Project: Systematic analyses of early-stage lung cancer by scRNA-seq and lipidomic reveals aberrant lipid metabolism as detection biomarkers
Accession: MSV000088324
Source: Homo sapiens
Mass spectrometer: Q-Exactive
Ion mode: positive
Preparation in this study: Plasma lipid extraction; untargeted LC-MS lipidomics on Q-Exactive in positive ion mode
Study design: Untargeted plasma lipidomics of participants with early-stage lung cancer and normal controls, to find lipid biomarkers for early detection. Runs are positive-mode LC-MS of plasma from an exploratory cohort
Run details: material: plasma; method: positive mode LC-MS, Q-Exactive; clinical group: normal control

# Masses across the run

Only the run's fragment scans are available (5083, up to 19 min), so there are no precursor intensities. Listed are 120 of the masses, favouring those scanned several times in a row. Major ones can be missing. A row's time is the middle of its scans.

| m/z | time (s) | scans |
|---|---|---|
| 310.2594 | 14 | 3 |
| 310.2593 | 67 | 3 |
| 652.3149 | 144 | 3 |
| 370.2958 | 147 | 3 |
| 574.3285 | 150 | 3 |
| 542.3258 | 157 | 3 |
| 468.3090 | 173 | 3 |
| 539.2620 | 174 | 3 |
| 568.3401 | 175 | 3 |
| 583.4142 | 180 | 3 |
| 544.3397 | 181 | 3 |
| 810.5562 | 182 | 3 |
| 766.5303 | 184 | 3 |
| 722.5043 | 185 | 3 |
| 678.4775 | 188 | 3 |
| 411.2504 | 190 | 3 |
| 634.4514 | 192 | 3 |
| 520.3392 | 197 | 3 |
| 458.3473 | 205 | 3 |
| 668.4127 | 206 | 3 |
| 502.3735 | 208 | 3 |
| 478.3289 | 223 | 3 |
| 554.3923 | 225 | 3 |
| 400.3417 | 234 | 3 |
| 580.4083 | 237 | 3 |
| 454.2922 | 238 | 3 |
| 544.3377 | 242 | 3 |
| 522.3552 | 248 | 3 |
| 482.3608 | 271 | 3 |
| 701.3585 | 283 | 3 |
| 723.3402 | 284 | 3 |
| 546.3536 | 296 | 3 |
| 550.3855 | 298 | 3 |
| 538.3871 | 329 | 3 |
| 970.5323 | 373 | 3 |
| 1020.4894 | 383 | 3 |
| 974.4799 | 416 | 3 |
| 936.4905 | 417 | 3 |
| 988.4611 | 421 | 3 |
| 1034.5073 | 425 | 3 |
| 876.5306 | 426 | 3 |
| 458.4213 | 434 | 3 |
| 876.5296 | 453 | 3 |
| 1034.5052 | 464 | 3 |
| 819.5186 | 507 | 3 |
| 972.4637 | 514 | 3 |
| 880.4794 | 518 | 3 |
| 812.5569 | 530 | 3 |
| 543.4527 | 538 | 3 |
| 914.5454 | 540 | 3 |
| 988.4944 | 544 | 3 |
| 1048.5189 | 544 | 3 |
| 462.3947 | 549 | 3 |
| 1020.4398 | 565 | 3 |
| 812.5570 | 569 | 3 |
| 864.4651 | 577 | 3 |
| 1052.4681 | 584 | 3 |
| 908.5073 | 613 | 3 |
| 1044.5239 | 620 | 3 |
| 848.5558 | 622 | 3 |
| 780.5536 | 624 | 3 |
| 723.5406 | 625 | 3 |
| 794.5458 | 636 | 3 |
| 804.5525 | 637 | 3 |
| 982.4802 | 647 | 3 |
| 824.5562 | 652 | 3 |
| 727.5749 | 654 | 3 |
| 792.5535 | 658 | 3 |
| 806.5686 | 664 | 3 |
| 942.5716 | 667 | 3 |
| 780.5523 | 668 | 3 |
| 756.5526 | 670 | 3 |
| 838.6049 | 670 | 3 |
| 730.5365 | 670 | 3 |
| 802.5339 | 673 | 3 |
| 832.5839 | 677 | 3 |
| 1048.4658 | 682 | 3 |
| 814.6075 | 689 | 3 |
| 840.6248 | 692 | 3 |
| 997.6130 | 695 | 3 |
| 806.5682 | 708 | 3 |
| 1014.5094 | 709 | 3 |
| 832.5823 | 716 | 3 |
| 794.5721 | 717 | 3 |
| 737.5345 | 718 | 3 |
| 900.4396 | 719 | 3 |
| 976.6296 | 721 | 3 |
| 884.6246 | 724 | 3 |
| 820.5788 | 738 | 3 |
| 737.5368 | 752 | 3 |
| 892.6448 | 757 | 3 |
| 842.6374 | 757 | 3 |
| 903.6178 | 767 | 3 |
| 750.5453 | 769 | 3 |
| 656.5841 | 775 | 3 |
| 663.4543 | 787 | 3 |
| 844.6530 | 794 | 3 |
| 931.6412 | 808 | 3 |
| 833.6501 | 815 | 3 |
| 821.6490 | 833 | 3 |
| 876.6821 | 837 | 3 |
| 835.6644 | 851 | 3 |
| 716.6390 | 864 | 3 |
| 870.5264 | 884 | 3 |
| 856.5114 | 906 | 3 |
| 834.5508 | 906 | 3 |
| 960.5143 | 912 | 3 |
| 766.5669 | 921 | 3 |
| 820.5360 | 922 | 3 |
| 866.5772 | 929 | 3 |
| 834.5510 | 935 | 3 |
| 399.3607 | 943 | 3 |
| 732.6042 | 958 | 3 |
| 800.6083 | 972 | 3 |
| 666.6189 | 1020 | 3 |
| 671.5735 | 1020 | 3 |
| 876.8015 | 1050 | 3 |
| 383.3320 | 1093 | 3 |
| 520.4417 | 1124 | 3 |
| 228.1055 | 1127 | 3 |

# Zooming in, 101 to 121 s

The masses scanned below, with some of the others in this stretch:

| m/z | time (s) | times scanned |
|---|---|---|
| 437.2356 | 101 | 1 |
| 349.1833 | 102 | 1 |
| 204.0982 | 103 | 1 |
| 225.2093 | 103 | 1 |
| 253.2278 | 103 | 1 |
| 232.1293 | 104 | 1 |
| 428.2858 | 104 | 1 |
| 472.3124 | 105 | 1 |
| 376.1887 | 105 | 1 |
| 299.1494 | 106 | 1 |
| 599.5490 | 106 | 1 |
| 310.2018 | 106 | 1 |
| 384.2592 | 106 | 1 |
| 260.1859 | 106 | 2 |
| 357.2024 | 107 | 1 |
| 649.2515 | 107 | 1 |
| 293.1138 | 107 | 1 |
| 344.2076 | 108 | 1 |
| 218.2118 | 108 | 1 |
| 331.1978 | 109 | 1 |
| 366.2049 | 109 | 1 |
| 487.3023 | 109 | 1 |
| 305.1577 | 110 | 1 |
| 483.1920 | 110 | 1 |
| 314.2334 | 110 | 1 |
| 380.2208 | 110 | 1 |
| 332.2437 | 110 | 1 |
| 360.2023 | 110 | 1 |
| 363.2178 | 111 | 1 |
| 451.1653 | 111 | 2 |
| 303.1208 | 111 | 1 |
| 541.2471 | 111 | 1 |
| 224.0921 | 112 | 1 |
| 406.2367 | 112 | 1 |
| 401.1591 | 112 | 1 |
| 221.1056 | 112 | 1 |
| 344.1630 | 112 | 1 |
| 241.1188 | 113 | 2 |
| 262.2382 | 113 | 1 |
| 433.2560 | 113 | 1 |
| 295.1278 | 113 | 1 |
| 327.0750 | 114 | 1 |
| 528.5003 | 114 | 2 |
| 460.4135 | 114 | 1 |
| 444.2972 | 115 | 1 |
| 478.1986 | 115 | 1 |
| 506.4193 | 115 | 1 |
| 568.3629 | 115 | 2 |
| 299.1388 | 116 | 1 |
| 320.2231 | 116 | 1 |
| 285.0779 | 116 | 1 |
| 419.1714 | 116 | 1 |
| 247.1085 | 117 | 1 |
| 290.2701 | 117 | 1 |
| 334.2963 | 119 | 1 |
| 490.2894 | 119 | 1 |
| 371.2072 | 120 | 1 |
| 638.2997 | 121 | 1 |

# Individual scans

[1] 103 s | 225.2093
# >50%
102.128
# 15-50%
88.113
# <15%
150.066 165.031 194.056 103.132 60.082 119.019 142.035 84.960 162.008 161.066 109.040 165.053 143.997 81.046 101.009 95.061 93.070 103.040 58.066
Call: Fragments with one fitting formula: 102.128 C6H16N+, 88.113 C5H14N+.

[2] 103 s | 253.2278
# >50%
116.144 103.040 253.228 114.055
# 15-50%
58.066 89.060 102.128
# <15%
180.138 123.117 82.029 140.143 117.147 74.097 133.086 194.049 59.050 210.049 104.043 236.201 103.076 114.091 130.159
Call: Fragments with one fitting formula: 140.143 C9H18N+, 123.117 C9H15+, 116.144 C7H18N+, 102.128 C6H16N+, 82.029 C4H4NO+, 74.097 C4H12N+, 58.066 C3H8N+.

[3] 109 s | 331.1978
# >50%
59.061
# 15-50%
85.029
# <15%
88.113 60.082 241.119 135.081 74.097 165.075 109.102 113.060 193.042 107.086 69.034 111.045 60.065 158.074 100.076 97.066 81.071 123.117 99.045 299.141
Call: Candidate ion formulas, none certain: C14H27N4O5+ 0.12. Fragments with one fitting formula: 88.113 C5H14N+, 85.029 C4H5O2+, 59.061 C2H7N2+. Commonly read as 85.029 (the acylcarnitine marker), though other structures fit.

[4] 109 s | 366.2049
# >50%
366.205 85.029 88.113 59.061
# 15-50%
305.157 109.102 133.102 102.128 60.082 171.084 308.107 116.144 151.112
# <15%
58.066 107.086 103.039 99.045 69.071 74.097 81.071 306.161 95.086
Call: Fragments with one fitting formula: 133.102 C10H13+, 116.144 C7H18N+, 109.102 C8H13+, 107.086 C8H11+, 103.039 C4H7O3+, 102.128 C6H16N+, 95.086 C7H11+, 88.113 C5H14N+, 85.029 C4H5O2+, 81.071 C6H9+, 74.097 C4H12N+, 69.071 C5H9+, 60.082 C3H10N+, 59.061 C2H7N2+, 58.066 C3H8N+. Commonly read as 85.029 (the acylcarnitine marker), though other structures fit.

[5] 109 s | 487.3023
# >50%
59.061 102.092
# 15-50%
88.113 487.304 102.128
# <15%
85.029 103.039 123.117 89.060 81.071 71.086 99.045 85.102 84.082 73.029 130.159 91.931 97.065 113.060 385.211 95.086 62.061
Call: Tentative composition C27H44NaO6+. This spectrum alone may not be enough to confirm it. Much of the strong signal is not assigned to this ion.

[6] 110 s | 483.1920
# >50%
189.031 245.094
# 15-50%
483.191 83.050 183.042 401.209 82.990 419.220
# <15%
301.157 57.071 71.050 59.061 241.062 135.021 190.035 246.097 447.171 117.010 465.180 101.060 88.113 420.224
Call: Likely metal adduct ion. Confidence 0.58.

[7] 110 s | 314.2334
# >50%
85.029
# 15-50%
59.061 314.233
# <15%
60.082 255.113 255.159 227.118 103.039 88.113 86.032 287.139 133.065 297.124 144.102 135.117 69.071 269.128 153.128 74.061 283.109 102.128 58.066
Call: acylcarnitine; CAR 10:1; C17H31NO4; [M+H]+.
Annotated peaks:
  60.082 C3H10N+
  85.029 C4H5O2+
  103.039 C4H7O3+
  255.159 C14H23O4+ (loss of C3H9N)
  314.233 C17H32NO4+ (precursor)

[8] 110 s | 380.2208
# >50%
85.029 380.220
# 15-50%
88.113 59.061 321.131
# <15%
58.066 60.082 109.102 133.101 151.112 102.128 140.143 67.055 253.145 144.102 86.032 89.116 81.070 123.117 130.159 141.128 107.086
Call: Fragments with one fitting formula: 140.143 C9H18N+, 133.101 C10H13+, 109.102 C8H13+, 102.128 C6H16N+, 88.113 C5H14N+, 85.029 C4H5O2+, 60.082 C3H10N+, 59.061 C2H7N2+, 58.066 C3H8N+. Commonly read as 85.029 (the acylcarnitine marker), though other structures fit.

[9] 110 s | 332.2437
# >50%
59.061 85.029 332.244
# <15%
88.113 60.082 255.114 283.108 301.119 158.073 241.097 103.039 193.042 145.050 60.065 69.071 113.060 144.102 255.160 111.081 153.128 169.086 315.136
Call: Fragments are those of a acylcarnitine. Mass fits CAR 10:0;O, C17H33NO5, as [M+H]+. The places of the oxygens and of any double bond are not determined.
Annotated peaks:
  60.082 C3H10N+
  69.071 C5H9+
  85.029 C4H5O2+
  88.113 C5H14N+
  103.039 C4H7O3+
  113.060 C6H9O2+
  145.050 C6H9O4+
  332.244 C17H34NO5+ (precursor)

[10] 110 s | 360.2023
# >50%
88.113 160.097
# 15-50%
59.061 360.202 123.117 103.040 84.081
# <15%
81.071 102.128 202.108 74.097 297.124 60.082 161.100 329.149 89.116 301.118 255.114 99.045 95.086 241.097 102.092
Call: Tentative composition C17H30NO7+. This spectrum alone may not be enough to confirm it. Confidence 0.63.
Annotated peaks:
  60.082 C3H10N+
  74.097 C4H12N+
  81.071 C6H9+
  84.081 C5H10N+
  88.113 C5H14N+
  102.128 C6H16N+
  103.040 C4H7O3+
  123.117 C9H15+
  160.097 C7H14NO3+
  202.108 C9H16NO4+
  360.202 C17H30NO7+ (precursor)

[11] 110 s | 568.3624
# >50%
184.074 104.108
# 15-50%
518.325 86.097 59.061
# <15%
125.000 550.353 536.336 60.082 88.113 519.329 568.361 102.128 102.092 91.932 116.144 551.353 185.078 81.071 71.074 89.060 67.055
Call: Ion C27H55NO9P+, likely [M+H]+ of C27H54NO9P; structure open. Confidence 0.99. Likely class: Glycerophospholipids.
Possible structures for C27H54NO9P [M+H]+ (probability):
  COC(=O)CCCCCCCCCCCCCCCCC(=O)OCC(O)COP(=O)([O-])OCC[N+](C)(C)C (in silico) (0.14)
  not listed (0.86)
Annotated peaks:
  60.082 C3H10N+
  86.097 C5H12N+
  88.113 C5H14N+
  104.108 C5H14NO+
  125.000 C2H6O4P+
  518.325 C26H49NO7P+
  536.336 C26H51NO8P+ (loss of CH4O)
  550.353 C27H53NO8P+ (loss of H2O)
  568.361 C27H55NO9P+ (precursor)

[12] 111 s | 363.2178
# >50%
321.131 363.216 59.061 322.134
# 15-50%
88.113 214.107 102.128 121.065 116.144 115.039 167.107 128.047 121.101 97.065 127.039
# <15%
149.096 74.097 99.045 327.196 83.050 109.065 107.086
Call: Tentative composition C21H31O5+. Much of the strong signal is not assigned to this ion.

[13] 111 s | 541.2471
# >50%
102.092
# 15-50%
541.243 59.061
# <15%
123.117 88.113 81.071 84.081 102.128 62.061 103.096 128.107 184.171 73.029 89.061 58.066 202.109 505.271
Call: Fragments with one fitting formula: 123.117 C9H15+, 102.128 C6H16N+, 88.113 C5H14N+, 84.081 C5H10N+, 81.071 C6H9+, 59.061 C2H7N2+.

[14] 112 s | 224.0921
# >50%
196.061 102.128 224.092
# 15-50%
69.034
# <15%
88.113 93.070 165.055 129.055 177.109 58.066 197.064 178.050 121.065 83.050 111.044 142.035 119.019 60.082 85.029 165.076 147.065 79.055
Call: Tentative composition C11H14NO4+. Confidence 0.76.
Annotated peaks:
  58.066 C3H8N+
  60.082 C3H10N+
  69.034 C4H5O+
  79.055 C6H7+
  83.050 C5H7O+
  85.029 C4H5O2+
  93.070 C7H9+
  111.044 C6H7O2+
  121.065 C8H9O+
  129.055 C6H9O3+ (loss of C5H5NO)
  147.065 C6H11O4+ (loss of C5H3N)
  165.055 C9H9O3+ (loss of C2H5NO)
  178.050 C9H8NO3+ (loss of C2H6O)
  196.061 C9H10NO4+ (loss of C2H4)
  224.092 C11H14NO4+ (precursor)

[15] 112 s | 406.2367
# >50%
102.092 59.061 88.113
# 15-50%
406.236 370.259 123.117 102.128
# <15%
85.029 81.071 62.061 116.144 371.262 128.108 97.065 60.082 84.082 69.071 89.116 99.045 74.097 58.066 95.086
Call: Fragments with one fitting formula: 123.117 C9H15+, 116.144 C7H18N+, 102.128 C6H16N+, 88.113 C5H14N+, 85.029 C4H5O2+, 81.071 C6H9+, 62.061 C2H8NO+, 59.061 C2H7N2+.

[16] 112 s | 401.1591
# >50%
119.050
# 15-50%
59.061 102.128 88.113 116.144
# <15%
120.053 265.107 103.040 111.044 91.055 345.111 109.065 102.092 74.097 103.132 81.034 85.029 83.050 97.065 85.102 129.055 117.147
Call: Ion C22H25O7+, likely [M+H]+ of C22H24O7; structure open. Much of the strong signal is not assigned to this ion.

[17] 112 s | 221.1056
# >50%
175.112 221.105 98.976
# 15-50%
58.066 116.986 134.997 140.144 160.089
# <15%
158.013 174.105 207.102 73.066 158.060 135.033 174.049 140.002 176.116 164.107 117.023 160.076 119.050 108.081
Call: Fragments with one fitting formula: 140.144 C9H18N+, 58.066 C3H8N+.

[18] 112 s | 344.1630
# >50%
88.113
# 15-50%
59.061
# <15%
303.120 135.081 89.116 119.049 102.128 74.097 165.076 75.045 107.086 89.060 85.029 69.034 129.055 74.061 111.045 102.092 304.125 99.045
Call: Candidate ion formulas, none certain: C15H26N3O4S+ 0.14. Fragments with one fitting formula: 88.113 C5H14N+, 59.061 C2H7N2+.

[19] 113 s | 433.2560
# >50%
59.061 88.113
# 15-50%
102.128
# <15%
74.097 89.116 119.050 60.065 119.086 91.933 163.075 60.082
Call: Candidate ion formulas, none certain: C20H37N2O8+ 0.10. Fragments with one fitting formula: 102.128 C6H16N+, 88.113 C5H14N+, 74.097 C4H12N+, 59.061 C2H7N2+.

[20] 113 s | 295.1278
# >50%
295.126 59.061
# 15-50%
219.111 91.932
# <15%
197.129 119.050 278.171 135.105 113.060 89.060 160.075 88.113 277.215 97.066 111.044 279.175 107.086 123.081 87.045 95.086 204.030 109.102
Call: Candidate ion formulas, none certain: C14H19N2O5+ 0.13. Fragments with one fitting formula: 109.102 C8H13+, 107.086 C8H11+, 95.086 C7H11+, 89.060 C4H9O2+, 88.113 C5H14N+, 87.045 C4H7O2+, 59.061 C2H7N2+.

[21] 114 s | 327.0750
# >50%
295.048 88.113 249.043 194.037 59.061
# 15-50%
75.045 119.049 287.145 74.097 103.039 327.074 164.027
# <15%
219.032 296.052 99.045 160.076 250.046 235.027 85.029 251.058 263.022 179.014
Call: Ion C14H16ClN2O5+, likely [M+H]+ of C14H15ClN2O5; structure open. This scan alone may not settle the call. Confidence 0.85.
Annotated peaks:
  59.061 C2H7N2+
  74.097 C4H12N+
  75.045 C3H7O2+
  85.029 C4H5O2+
  99.045 C5H7O2+
  103.039 C4H7O3+
  119.049 C8H7O+
  160.076 C10H10NO+
  164.027 C9H7ClN+
  194.037 C10H9ClNO+
  219.032 C11H8ClN2O+
  235.027 C11H8ClN2O2+ (loss of C3H8O3)
  249.043 C12H10ClN2O2+ (loss of C2H6O3)
  251.058 C12H12ClN2O2+ (loss of C2H4O3)
  263.022 C12H8ClN2O3+
  295.048 C13H12ClN2O4+ (loss of CH4O)
  327.074 C14H16ClN2O5+ (precursor)

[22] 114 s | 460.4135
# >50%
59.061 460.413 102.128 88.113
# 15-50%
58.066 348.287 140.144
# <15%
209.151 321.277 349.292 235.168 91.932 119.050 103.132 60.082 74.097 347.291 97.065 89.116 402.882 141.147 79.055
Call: Fragments with one fitting formula: 140.144 C9H18N+, 102.128 C6H16N+, 88.113 C5H14N+, 59.061 C2H7N2+, 58.066 C3H8N+.

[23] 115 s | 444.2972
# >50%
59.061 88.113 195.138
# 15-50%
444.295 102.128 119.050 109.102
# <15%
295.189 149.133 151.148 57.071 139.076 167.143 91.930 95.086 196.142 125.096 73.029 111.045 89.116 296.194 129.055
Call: Fragments with one fitting formula: 109.102 C8H13+, 102.128 C6H16N+, 95.086 C7H11+, 88.113 C5H14N+, 59.061 C2H7N2+, 57.071 C4H9+.

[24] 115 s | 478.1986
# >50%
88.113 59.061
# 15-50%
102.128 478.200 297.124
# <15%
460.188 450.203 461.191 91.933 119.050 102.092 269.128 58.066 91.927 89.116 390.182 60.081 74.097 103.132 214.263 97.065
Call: Tentative composition C26H28N3O6+. This scan alone may not settle the call. Confidence 0.57.
Annotated peaks:
  59.061 C2H7N2+
  88.113 C5H14N+
  102.128 C6H16N+
  119.050 C8H7O+
  297.124 C17H17N2O3+
  450.203 C25H28N3O5+ (loss of CO)
  460.188 C26H26N3O5+ (loss of H2O)
  478.200 C26H28N3O6+ (precursor)

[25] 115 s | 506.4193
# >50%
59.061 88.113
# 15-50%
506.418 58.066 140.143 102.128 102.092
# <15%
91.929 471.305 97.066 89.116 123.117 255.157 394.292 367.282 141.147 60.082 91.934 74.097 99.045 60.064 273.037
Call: Fragments with one fitting formula: 140.143 C9H18N+, 102.128 C6H16N+, 88.113 C5H14N+, 59.061 C2H7N2+, 58.066 C3H8N+.

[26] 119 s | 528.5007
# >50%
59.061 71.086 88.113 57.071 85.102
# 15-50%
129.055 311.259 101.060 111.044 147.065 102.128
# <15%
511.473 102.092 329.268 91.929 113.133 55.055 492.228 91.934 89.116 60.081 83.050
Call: The ion is C32H66NO4+. Confidence 0.95.
Annotated peaks:
  55.055 C4H7+
  57.071 C4H9+
  71.086 C5H11+
  85.102 C6H13+
  101.060 C5H9O2+
  111.044 C6H7O2+
  113.133 C8H17+
  129.055 C6H9O3+
  147.065 C6H11O4+
  329.268 C19H37O4+
  511.473 C32H63O4+ (loss of NH3)

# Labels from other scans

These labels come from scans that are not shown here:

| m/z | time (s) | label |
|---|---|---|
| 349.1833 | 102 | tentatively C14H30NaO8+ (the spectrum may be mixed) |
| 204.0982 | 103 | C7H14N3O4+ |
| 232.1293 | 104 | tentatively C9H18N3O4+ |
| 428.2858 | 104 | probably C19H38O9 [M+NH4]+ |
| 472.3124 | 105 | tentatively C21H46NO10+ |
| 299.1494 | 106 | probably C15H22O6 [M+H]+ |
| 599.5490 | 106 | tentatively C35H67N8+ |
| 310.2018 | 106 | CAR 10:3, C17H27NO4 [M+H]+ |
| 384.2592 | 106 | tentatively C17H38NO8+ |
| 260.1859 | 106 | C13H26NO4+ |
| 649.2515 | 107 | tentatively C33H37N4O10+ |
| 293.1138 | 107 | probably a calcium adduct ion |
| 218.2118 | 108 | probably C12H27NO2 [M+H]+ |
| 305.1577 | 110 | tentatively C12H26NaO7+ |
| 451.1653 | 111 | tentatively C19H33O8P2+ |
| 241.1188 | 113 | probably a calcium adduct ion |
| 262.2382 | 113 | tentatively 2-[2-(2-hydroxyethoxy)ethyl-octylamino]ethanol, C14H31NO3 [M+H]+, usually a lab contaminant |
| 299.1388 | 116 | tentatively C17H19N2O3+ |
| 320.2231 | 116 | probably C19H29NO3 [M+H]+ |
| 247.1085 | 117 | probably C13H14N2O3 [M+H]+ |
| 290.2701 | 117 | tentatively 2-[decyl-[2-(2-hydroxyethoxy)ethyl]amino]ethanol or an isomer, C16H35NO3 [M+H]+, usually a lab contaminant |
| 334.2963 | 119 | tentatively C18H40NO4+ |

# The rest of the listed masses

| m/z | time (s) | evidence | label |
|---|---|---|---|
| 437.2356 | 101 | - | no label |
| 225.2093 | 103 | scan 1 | no label |
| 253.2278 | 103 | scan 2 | no label |
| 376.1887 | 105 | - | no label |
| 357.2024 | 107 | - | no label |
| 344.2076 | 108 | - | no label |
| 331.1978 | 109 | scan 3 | no label |
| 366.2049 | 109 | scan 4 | no label |
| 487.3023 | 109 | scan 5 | tentatively C27H44NaO6+ (the spectrum may be mixed) |
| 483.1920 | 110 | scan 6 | probably a metal adduct ion |
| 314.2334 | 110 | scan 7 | CAR 10:1, C17H31NO4 [M+H]+ |
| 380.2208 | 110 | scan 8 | no label |
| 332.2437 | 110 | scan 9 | CAR 10:0;O, C17H33NO5 [M+H]+ |
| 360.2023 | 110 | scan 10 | tentatively C17H30NO7+ |
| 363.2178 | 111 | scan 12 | tentatively C21H31O5+ (the spectrum may be mixed) |
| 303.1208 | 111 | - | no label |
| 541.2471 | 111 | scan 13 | no label |
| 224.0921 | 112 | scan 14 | tentatively C11H14NO4+ |
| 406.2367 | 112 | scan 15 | no label |
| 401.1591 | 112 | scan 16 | probably C22H24O7 [M+H]+ (the spectrum may be mixed) |
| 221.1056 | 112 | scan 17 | no label |
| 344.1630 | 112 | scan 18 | no label |
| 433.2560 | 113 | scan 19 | no label |
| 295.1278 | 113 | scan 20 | no label |
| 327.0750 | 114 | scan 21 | probably C14H15ClN2O5 [M+H]+ |
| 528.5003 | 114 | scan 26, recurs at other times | C32H66NO4+ (perhaps background, or a peak's tail) |
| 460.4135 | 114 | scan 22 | no label |
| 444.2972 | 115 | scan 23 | no label |
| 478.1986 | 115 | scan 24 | tentatively C26H28N3O6+ |
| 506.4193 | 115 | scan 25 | no label |
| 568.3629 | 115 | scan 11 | probably C27H54NO9P [M+H]+ |
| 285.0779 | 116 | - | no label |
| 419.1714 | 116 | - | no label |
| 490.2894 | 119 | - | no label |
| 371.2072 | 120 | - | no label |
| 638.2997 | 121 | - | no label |